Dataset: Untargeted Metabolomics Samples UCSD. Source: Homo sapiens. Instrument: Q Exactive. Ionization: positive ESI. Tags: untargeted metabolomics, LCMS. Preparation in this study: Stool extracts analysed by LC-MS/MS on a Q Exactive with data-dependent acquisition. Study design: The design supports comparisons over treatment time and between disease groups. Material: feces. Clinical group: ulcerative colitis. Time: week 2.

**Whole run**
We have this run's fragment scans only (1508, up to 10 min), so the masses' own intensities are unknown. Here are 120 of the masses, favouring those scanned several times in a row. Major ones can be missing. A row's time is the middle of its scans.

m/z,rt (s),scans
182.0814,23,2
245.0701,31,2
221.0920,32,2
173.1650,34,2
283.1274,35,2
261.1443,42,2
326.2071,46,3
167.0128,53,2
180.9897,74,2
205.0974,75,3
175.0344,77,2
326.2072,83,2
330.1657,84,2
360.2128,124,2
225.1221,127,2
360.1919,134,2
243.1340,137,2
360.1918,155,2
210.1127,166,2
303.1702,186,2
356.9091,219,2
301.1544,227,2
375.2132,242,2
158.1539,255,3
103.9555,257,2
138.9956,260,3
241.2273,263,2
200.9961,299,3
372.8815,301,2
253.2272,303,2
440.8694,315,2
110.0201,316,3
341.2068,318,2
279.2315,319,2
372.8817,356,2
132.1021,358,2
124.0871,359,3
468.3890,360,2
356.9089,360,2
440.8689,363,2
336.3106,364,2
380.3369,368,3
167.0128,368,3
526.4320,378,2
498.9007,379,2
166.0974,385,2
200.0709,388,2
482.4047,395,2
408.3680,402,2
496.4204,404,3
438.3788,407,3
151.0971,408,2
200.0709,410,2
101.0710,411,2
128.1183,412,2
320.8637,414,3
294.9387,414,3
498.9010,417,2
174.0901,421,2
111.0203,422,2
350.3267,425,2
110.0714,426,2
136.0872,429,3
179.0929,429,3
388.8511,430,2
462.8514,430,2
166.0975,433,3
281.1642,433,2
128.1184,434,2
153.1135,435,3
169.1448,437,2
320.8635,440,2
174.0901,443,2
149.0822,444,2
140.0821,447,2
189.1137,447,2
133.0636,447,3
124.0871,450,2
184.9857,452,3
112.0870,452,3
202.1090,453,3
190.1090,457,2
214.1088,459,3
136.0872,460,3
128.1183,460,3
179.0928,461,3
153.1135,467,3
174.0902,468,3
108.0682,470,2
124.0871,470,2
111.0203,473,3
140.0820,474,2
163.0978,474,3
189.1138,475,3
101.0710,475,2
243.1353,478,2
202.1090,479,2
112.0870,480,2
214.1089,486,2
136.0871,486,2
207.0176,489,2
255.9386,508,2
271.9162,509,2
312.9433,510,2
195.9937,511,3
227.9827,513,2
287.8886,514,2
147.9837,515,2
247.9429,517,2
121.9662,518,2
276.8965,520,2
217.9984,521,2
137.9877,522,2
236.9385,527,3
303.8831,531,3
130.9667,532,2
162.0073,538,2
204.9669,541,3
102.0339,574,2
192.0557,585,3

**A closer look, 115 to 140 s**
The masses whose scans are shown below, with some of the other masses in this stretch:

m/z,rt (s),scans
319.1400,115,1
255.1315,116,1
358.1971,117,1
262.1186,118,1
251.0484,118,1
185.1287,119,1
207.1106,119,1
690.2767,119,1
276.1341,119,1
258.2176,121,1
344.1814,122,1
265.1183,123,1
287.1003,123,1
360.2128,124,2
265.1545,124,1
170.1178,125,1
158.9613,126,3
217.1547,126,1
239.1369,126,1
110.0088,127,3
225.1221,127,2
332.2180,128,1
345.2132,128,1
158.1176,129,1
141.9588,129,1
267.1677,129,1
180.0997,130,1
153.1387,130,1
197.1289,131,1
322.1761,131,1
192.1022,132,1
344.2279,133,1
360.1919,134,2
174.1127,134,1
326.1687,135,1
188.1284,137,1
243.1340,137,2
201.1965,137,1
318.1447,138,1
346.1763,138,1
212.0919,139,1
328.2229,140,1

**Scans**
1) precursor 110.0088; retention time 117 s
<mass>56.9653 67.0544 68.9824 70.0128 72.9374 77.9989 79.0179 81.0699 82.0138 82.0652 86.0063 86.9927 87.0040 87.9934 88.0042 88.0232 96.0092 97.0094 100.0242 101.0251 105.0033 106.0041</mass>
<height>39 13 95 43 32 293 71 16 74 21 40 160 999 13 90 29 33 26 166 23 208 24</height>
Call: Probably not a sample metabolite as such: magnesium adduct ion, MgC3H4NO2+.

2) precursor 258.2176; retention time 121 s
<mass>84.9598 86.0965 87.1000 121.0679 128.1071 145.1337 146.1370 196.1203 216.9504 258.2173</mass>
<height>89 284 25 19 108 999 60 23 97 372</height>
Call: Likely formula C13H27N3O2 ([M+H]+, ion C13H28N3O2+). Likely class: Carboxylic acids and derivatives.
Assigned peaks: 86.0965 C5H12N+ | 128.1071 C7H14NO+ | 145.1337 C7H17N2O+ | 258.2173 precursor
Chance of each structure for C13H27N3O2 [M+H]+: CCC(C)C(N)C(=O)NCCCCCNC(C)=O (in silico) (0.19) | CC(=O)NCCCCCNC(=O)C(N)CC(C)C (in silico) (0.03) | not listed (0.78)

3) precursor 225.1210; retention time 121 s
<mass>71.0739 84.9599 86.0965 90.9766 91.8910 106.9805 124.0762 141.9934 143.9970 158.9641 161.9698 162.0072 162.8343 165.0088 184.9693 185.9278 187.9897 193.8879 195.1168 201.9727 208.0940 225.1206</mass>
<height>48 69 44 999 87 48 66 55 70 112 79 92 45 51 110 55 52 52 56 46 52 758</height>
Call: The ion is C9H18N2NaO3+. Another ion of the same compound would help confirm this. Much of the strong signal is not assigned to this ion.

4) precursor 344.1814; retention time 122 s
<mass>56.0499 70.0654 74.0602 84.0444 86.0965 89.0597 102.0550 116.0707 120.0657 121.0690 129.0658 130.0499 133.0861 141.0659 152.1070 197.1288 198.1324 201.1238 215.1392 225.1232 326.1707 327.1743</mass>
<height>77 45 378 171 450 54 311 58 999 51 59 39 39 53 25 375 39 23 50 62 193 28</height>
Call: The ion is C15H26N3O6+.
Assigned peaks: 56.0499 C3H6N+ | 70.0654 C4H8N+ | 74.0602 C3H8NO+ | 84.0444 C4H6NO+ | 86.0965 C5H12N+ | 89.0597 C4H9O2+ | 102.0550 C4H8NO2+ | 116.0707 C5H10NO2+ | 120.0657 C4H10NO3+ | 129.0658 C5H9N2O2+ | 141.0659 C6H9N2O2+ | 197.1288 C10H17N2O2+ | 215.1392 C10H19N2O3+ | 225.1232 C11H17N2O3+ | 326.1707 C15H24N3O5+

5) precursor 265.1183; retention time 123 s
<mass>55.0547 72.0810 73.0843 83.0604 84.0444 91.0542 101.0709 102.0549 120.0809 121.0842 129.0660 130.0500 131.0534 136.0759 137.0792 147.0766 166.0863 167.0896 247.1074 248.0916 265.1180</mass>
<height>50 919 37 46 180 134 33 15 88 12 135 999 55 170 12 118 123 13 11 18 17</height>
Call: C13H16N2O4, [M+H]+: Phenylacetylglutamine or an isomer (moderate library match). NC(=O)CCC(NC(=O)Cc1ccccc1)C(=O)O.
Assigned peaks: 83.0604 C4H7N2+ | 84.0444 C4H6NO+ | 91.0542 C7H7+ | 101.0709 C4H9N2O+ | 102.0549 C4H8NO2+ | 129.0660 C5H9N2O2+ | 130.0500 C5H8NO3+ | 136.0759 C8H10NO+ | 147.0766 C5H11N2O3+ | 247.1074 C13H15N2O3+ | 248.0916 C13H14NO4+ | 265.1180 precursor

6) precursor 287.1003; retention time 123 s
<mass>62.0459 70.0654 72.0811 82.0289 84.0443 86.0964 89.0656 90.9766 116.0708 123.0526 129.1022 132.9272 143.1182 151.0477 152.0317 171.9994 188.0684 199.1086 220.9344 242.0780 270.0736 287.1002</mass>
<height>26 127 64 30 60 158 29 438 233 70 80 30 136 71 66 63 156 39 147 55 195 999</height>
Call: Comes out with scan 5, and together they fit one molecule, C13H16N2O4, as [M+H]+ there and [M+Na]+ here. That would make the ion C13H16N2NaO4+.
Assigned peaks: 70.0654 C4H8N+ | 72.0811 C4H10N+ | 82.0289 C4H4NO+ | 84.0443 C4H6NO+ | 86.0964 C5H12N+ | 116.0708 C5H10NO2+ | 123.0526 C4H8N2NaO+ | 129.1022 C6H13N2O+ | 151.0477 C5H8N2NaO2+ | 152.0317 C5H7NNaO3+ | 188.0684 C9H11NNaO2+ | 242.0780 C12H13NNaO3+ | 270.0736 C13H13NNaO4+ | 287.1002 precursor

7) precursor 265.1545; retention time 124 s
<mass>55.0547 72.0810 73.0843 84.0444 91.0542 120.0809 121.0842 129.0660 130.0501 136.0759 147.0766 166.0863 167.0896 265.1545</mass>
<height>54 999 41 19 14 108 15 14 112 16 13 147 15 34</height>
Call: Valylphenylalanine, C14H20N2O3, [M+H]+, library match (level 2). SMILES N(C(=O)C(N)C(C)C)C(Cc1ccccc1)C(=O)O.
Assigned peaks: 55.0547 C4H7+ | 72.0810 C4H10N+ valine immonium | 120.0809 C8H10N+ phenylalanine immonium | 166.0863 C9H12NO2+ (*NC(Cc1ccccc1)C(=O)O) | 265.1545 precursor

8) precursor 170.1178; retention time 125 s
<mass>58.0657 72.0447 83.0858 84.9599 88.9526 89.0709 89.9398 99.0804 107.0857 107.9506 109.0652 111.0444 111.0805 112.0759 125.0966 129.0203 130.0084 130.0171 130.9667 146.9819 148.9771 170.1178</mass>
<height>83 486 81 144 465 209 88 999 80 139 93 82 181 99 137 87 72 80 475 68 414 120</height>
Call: Likely formula C9H15NO2 ([M+H]+, ion C9H16NO2+).

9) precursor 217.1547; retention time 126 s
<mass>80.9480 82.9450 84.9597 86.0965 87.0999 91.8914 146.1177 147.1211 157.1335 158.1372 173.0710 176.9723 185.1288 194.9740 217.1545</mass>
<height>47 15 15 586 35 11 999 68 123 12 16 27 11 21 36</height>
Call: Likely formula C10H20N2O3 ([M+H]+, ion C10H21N2O3+).
Assigned peaks: 86.0965 C5H12N+ | 146.1177 C7H16NO2+ | 157.1335 C8H17N2O+ | 217.1545 precursor

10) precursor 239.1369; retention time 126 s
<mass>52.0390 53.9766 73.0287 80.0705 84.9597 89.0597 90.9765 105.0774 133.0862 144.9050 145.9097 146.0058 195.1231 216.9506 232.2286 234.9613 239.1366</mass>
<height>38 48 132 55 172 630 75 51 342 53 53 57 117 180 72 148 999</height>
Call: Comes out with scan 9, and the two masses fit one molecule, C10H20N2O3, as [M+H]+ there and [M+Na]+ here. So this ion is probably C10H20N2NaO3+.
Assigned peaks: 73.0287 C3H5O2+ | 89.0597 C4H9O2+ | 133.0862 C6H13O3+ | 239.1366 precursor

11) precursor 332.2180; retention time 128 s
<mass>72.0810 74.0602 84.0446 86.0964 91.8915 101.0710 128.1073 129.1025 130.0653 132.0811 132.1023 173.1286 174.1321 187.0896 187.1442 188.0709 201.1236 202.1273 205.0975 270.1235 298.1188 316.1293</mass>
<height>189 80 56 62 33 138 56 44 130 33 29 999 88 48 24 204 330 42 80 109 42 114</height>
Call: Likely formula C15H29N3O5 ([M+H]+, ion C15H30N3O5+).
Assigned peaks: 72.0810 C4H10N+ | 74.0602 C3H8NO+ | 84.0446 C4H6NO+ | 86.0964 C5H12N+ | 101.0710 C4H9N2O+ | 128.1073 C7H14NO+ | 129.1025 C6H13N2O+ | 130.0653 C9H8N+ | 173.1286 C8H17N2O2+ | 201.1236 C9H17N2O3+
Chance of each structure for C15H29N3O5 [M+H]+: Thr-Val-Leu, CC(C)CC(NC(=O)C(NC(=O)C(N)C(C)O)C(C)C)C(=O)O (0.21) | Thr-Val-Ile, CCC(C)C(NC(=O)C(NC(=O)C(N)C(C)O)C(C)C)C(=O)O (0.09) | not listed (0.70)

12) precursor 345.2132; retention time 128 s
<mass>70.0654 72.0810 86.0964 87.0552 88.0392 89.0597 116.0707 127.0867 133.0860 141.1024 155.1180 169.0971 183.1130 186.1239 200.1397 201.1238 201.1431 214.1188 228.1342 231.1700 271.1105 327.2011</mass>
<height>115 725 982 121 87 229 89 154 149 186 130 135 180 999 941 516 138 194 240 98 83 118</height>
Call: Likely formula C15H28N4O5 ([M+H]+, ion C15H29N4O5+).
Assigned peaks: 70.0654 C4H8N+ | 72.0810 C4H10N+ | 86.0964 C5H12N+ | 87.0552 C3H7N2O+ | 88.0392 C3H6NO2+ | 89.0597 C4H9O2+ | 116.0707 C5H10NO2+ | 127.0867 C6H11N2O+ | 133.0860 C6H13O3+ | 141.1024 C7H13N2O+ | 155.1180 C8H15N2O+ | 169.0971 C8H13N2O2+ | 183.1130 C9H15N2O2+ | 186.1239 C8H16N3O2+ | 200.1397 C9H18N3O2+ | 201.1238 C9H17N2O3+ | 214.1188 C9H16N3O3+ | 228.1342 C10H18N3O3+ | 231.1700 C11H23N2O3+

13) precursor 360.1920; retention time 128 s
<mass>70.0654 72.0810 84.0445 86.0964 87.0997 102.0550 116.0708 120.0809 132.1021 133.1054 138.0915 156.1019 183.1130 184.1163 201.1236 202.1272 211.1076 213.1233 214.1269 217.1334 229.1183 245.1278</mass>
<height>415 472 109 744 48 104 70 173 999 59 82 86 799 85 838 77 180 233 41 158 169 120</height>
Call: Likely formula C19H25N3O4 ([M+H]+, ion C19H26N3O4+). Likely class: Polypeptides.
Assigned peaks: 70.0654 C4H8N+ | 72.0810 C4H10N+ | 84.0445 C4H6NO+ | 86.0964 C5H12N+ | 102.0550 C4H8NO2+ | 116.0708 C5H10NO2+ | 120.0809 C8H10N+ | 132.1021 C6H14NO2+ | 138.0915 C8H12NO+ | 156.1019 C8H14NO2+ | 183.1130 C9H15N2O2+ | 201.1236 C9H17N2O3+ | 211.1076 C10H15N2O3+ | 213.1233 C10H17N2O3+ | 217.1334 C13H17N2O+ | 229.1183 C10H17N2O4+ | 245.1278 C14H17N2O2+
Chance of each structure for C19H25N3O4 [M+H]+: Phe-Pro-Pro, NC(Cc1ccccc1)C(=O)N1CCCC1C(=O)N1CCCC1C(=O)O (0.45) | Pro-Phe-Pro, O=C(NC(Cc1ccccc1)C(=O)N1CCCC1C(=O)O)C1CCCN1 (0.07) | not listed (0.48)

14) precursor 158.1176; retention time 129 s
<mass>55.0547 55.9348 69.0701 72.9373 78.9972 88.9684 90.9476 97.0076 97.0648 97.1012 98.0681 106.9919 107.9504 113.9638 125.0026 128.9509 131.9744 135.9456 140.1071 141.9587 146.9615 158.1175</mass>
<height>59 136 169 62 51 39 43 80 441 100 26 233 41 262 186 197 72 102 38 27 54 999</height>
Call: The ion is C8H16NO2+.

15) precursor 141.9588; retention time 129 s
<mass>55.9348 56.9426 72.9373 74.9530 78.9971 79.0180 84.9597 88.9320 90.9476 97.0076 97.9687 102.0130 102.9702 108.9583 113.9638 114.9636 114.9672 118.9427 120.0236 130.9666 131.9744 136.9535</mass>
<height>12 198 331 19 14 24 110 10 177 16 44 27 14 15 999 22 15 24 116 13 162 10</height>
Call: Likely inorganic or metal-containing ion.

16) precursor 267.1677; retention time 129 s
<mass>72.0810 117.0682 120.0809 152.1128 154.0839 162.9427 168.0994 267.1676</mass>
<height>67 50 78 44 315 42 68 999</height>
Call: [M+Na]+ of C12H24N2O3; a weak lead is Leucylleucine, CC(C)CC(N)C(=O)NC(CC(C)C)C(=O)O or something close to it. Likely class: Carboxylic acids and derivatives. This scan alone may not settle the call.
Assigned peaks: 72.0810 C4H10N+ | 120.0809 C8H10N+ | 154.0839 C6H13NNaO2+ | 168.0994 C7H15NNaO2+ | 267.1676 precursor
Chance of each structure for C12H24N2O3 [M+Na]+: Leucylleucine, CC(C)CC(N)C(=O)NC(CC(C)C)C(=O)O (0.23) | Isoleucylisoleucine, CCC(C)C(N)C(=O)NC(C(=O)O)C(C)CC (0.14) | H-Ile-Leu-OH, CCC(C)C(N)C(=O)NC(CC(C)C)C(=O)O (0.11) | H-Leu-Ile-OH, CCC(C)C(NC(=O)C(N)CC(C)C)C(=O)O (0.04) | not listed (0.48)

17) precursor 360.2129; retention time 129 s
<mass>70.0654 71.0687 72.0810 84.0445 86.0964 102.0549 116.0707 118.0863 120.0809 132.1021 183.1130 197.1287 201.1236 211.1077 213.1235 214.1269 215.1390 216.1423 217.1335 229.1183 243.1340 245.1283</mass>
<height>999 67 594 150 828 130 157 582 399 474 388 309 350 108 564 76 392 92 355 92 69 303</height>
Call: Likely formula C16H29N3O6 ([M+H]+, ion C16H30N3O6+).
Assigned peaks: 70.0654 C4H8N+ | 72.0810 C4H10N+ | 84.0445 C4H6NO+ | 86.0964 C5H12N+ | 102.0549 C4H8NO2+ | 116.0707 C5H10NO2+ | 118.0863 C5H12NO2+ | 120.0809 C8H10N+ | 132.1021 C6H14NO2+ | 183.1130 C9H15N2O2+ | 197.1287 C10H17N2O2+ | 201.1236 C9H17N2O3+ | 211.1077 C10H15N2O3+ | 213.1235 C10H17N2O3+ | 215.1390 C10H19N2O3+ | 217.1335 C13H17N2O+ | 229.1183 C10H17N2O4+ | 243.1340 C11H19N2O4+ | 245.1283 C14H17N2O2+

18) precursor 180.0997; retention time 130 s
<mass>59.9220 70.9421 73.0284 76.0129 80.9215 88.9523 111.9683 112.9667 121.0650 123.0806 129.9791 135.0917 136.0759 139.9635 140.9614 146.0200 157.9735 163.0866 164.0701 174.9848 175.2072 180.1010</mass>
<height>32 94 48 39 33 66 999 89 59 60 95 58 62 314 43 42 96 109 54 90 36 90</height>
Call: The ion is C8H15NNaO2+. Another ion of the same compound would help confirm this. Much of the strong signal is not assigned to this ion.

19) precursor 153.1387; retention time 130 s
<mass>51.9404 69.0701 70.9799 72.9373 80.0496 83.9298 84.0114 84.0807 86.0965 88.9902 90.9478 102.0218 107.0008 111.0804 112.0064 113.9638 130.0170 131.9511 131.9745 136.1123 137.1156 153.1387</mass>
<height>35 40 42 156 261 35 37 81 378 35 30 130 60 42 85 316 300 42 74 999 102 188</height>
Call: The ion is C9H17N2+. Possibly formed in the source.
Assigned peaks: 69.0701 C5H9+ | 80.0496 C5H6N+ | 84.0807 C5H10N+ | 86.0965 C5H12N+ | 136.1123 C9H14N+ | 153.1387 precursor

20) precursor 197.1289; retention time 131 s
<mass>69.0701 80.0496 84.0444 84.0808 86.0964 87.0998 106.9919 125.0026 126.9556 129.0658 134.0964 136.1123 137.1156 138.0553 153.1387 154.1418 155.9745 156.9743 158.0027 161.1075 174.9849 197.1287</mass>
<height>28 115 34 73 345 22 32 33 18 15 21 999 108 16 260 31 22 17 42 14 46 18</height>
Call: Ion formula probably C10H17N2O2+. Possibly formed in the source.
Assigned peaks: 80.0496 C5H6N+ | 84.0808 C5H10N+ | 86.0964 C5H12N+ | 136.1123 C9H14N+ | 153.1387 C9H17N2+ | 197.1287 precursor

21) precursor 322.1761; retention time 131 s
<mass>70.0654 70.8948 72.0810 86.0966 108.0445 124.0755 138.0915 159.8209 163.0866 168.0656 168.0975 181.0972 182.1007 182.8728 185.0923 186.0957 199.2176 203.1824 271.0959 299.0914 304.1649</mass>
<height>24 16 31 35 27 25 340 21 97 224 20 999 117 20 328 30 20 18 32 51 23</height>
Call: Ion formula probably C16H24N3O4+. This scan alone may not settle the call.
Assigned peaks: 138.0915 C8H12NO+ | 163.0866 C9H11N2O+ | 168.0656 C8H10NO3+ | 181.0972 C9H13N2O2+ | 185.0923 C8H13N2O3+

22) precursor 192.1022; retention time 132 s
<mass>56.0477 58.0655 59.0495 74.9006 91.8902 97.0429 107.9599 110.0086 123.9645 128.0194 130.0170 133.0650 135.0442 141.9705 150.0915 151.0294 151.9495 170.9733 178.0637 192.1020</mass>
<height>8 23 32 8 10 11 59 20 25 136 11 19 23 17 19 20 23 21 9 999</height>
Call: Ion formula probably C11H14NO2+. The call may need more than this one scan.

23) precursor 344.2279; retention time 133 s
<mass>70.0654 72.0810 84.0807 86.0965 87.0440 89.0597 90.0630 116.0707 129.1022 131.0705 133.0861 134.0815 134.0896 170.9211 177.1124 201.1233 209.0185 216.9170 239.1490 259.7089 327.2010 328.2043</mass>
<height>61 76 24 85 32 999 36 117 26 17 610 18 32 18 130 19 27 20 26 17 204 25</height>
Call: heptaethylene glycol, OCCOCCOCCOCCOCCOCCOCCO; C14H30O8, [M+NH4]+. No standard was run. Likely class: Organooxygen compounds.
Assigned peaks: 89.0597 C4H9O2+ (*CCOCCO) | 133.0861 C6H13O3+ (*CCOCCOCCO) | 177.1124 C8H17O4+ (*CCOCCOCCOCCO) | 327.2010 C14H31O8+
Chance of each structure for C14H30O8 [M+NH4]+: heptaethylene glycol, OCCOCCOCCOCCOCCOCCOCCO (0.93) | not listed (0.07)

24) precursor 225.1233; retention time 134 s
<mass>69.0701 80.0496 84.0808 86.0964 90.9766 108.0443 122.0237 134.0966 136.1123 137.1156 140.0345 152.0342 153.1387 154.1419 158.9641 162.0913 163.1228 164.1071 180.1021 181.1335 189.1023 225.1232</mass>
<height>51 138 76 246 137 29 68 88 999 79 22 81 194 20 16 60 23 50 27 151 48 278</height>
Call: Likely formula C11H16N2O3 ([M+H]+, ion C11H17N2O3+).
Assigned peaks: 69.0701 C5H9+ | 80.0496 C5H6N+ | 84.0808 C5H10N+ | 86.0964 C5H12N+ | 122.0237 C6H4NO2+ | 134.0966 C9H12N+ | 136.1123 C9H14N+ | 152.0342 C7H6NO3+ | 153.1387 C9H17N2+ | 162.0913 C10H12NO+ | 164.1071 C10H14NO+ | 181.1335 C10H17N2O+ | 189.1023 C11H13N2O+ | 225.1232 precursor
Chance of each structure for C11H16N2O3 [M+H]+: NCCCCCn1c(C=O)ccc1C(=O)O (in silico) (0.12) | not listed (0.88)

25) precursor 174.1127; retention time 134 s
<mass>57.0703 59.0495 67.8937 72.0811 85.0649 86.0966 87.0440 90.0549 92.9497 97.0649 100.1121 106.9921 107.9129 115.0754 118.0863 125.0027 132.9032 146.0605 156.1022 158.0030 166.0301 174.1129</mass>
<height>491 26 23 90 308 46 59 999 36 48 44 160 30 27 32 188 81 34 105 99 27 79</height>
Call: Likely formula C8H15NO3 ([M+H]+, ion C8H16NO3+).
Assigned peaks: 57.0703 C4H9+ | 72.0811 C4H10N+ | 85.0649 C5H9O+ | 86.0966 C5H12N+ | 87.0440 C4H7O2+ | 90.0549 C3H8NO2+ | 97.0649 C6H9O+ | 100.1121 C6H14N+ | 156.1022 C8H14NO2+ | 174.1129 precursor
Chance of each structure for C8H15NO3 [M+H]+: isovalerylalanine, CC(C)CC(=O)NC(C)C(=O)O (0.12) | 2-(pentanoylamino)propanoic acid, CCCCC(=O)NC(C)C(=O)O (in silico) (0.03) | not listed (0.85)

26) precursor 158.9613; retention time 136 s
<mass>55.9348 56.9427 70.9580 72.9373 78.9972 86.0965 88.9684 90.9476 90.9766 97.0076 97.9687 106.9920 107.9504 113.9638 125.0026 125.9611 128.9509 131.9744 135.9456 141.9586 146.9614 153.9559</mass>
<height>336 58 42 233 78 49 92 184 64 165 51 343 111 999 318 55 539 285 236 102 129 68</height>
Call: Likely salt cluster ion.

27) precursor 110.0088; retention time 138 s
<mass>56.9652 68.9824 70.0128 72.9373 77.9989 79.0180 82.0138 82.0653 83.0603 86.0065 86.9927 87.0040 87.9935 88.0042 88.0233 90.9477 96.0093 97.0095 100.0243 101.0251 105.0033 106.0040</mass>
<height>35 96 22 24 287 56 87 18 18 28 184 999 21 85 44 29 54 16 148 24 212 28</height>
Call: Probably not a sample metabolite as such: magnesium adduct ion, MgC3H4NO2+.

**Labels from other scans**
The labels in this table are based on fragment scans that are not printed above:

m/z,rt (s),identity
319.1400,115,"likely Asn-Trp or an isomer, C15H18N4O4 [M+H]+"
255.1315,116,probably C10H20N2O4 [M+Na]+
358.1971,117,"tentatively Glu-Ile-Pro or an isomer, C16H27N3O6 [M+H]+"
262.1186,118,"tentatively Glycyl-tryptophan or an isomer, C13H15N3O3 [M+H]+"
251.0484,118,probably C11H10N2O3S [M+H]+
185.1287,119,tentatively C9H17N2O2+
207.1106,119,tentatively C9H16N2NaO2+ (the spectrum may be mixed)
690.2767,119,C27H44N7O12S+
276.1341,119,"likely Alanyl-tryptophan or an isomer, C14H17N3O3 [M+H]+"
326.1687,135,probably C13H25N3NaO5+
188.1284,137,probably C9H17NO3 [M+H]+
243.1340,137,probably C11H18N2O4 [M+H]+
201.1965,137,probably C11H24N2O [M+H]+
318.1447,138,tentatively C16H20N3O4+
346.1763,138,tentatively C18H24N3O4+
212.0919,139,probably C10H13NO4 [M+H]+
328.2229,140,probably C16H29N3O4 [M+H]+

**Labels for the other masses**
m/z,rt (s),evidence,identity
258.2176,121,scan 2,probably C13H27N3O2 [M+H]+
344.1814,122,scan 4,C15H26N3O6+
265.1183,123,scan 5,"tentatively Phenylacetylglutamine or an isomer, C13H16N2O4 [M+H]+"
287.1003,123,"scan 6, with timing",probably [M+Na]+ of the molecule that gives 265.1183 (tentatively Phenylacetylglutamine or an isomer)
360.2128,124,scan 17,probably C16H29N3O6 [M+H]+
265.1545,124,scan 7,"putatively Valylphenylalanine, C14H20N2O3 [M+H]+"
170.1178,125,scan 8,probably C9H15NO2 [M+H]+
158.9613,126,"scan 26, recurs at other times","probably a salt cluster ion (perhaps background, or a peak's tail)"
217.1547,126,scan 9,probably C10H20N2O3 [M+H]+
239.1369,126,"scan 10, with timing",probably [M+Na]+ of the molecule that gives 217.1547 (C10H20N2O3)
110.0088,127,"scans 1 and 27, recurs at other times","probably a magnesium adduct ion (perhaps background, or a peak's tail)"
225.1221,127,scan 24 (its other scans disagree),probably C11H16N2O3 [M+H]+
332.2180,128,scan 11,probably C15H29N3O5 [M+H]+
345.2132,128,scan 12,probably C15H28N4O5 [M+H]+
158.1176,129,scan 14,probably C8H16NO2+
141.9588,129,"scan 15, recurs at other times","probably an inorganic or metal-containing ion (perhaps background, or a peak's tail)"
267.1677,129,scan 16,"tentatively Leucylleucine or an isomer, C12H24N2O3 [M+Na]+"
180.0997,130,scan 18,probably C8H15NNaO2+ (the spectrum may be mixed)
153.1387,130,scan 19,C9H17N2+
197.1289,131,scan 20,tentatively C10H17N2O2+
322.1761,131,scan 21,tentatively C16H24N3O4+
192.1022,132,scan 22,tentatively C11H14NO2+
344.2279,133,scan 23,"heptaethylene glycol, C14H30O8 [M+NH4]+, usually a lab contaminant"
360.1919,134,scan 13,probably C19H25N3O4 [M+H]+
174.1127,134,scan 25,probably C8H15NO3 [M+H]+

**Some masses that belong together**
- At 123 s, 2 masses probably come from one molecule, tentatively Phenylacetylglutamine or an isomer (C13H16N2O4): 265.1183 [M+H]+ and 287.1003 [M+Na]+.
- At 126 s, 2 masses probably come from one molecule, C10H20N2O3: 217.1547 [M+H]+ and 239.1369 [M+Na]+.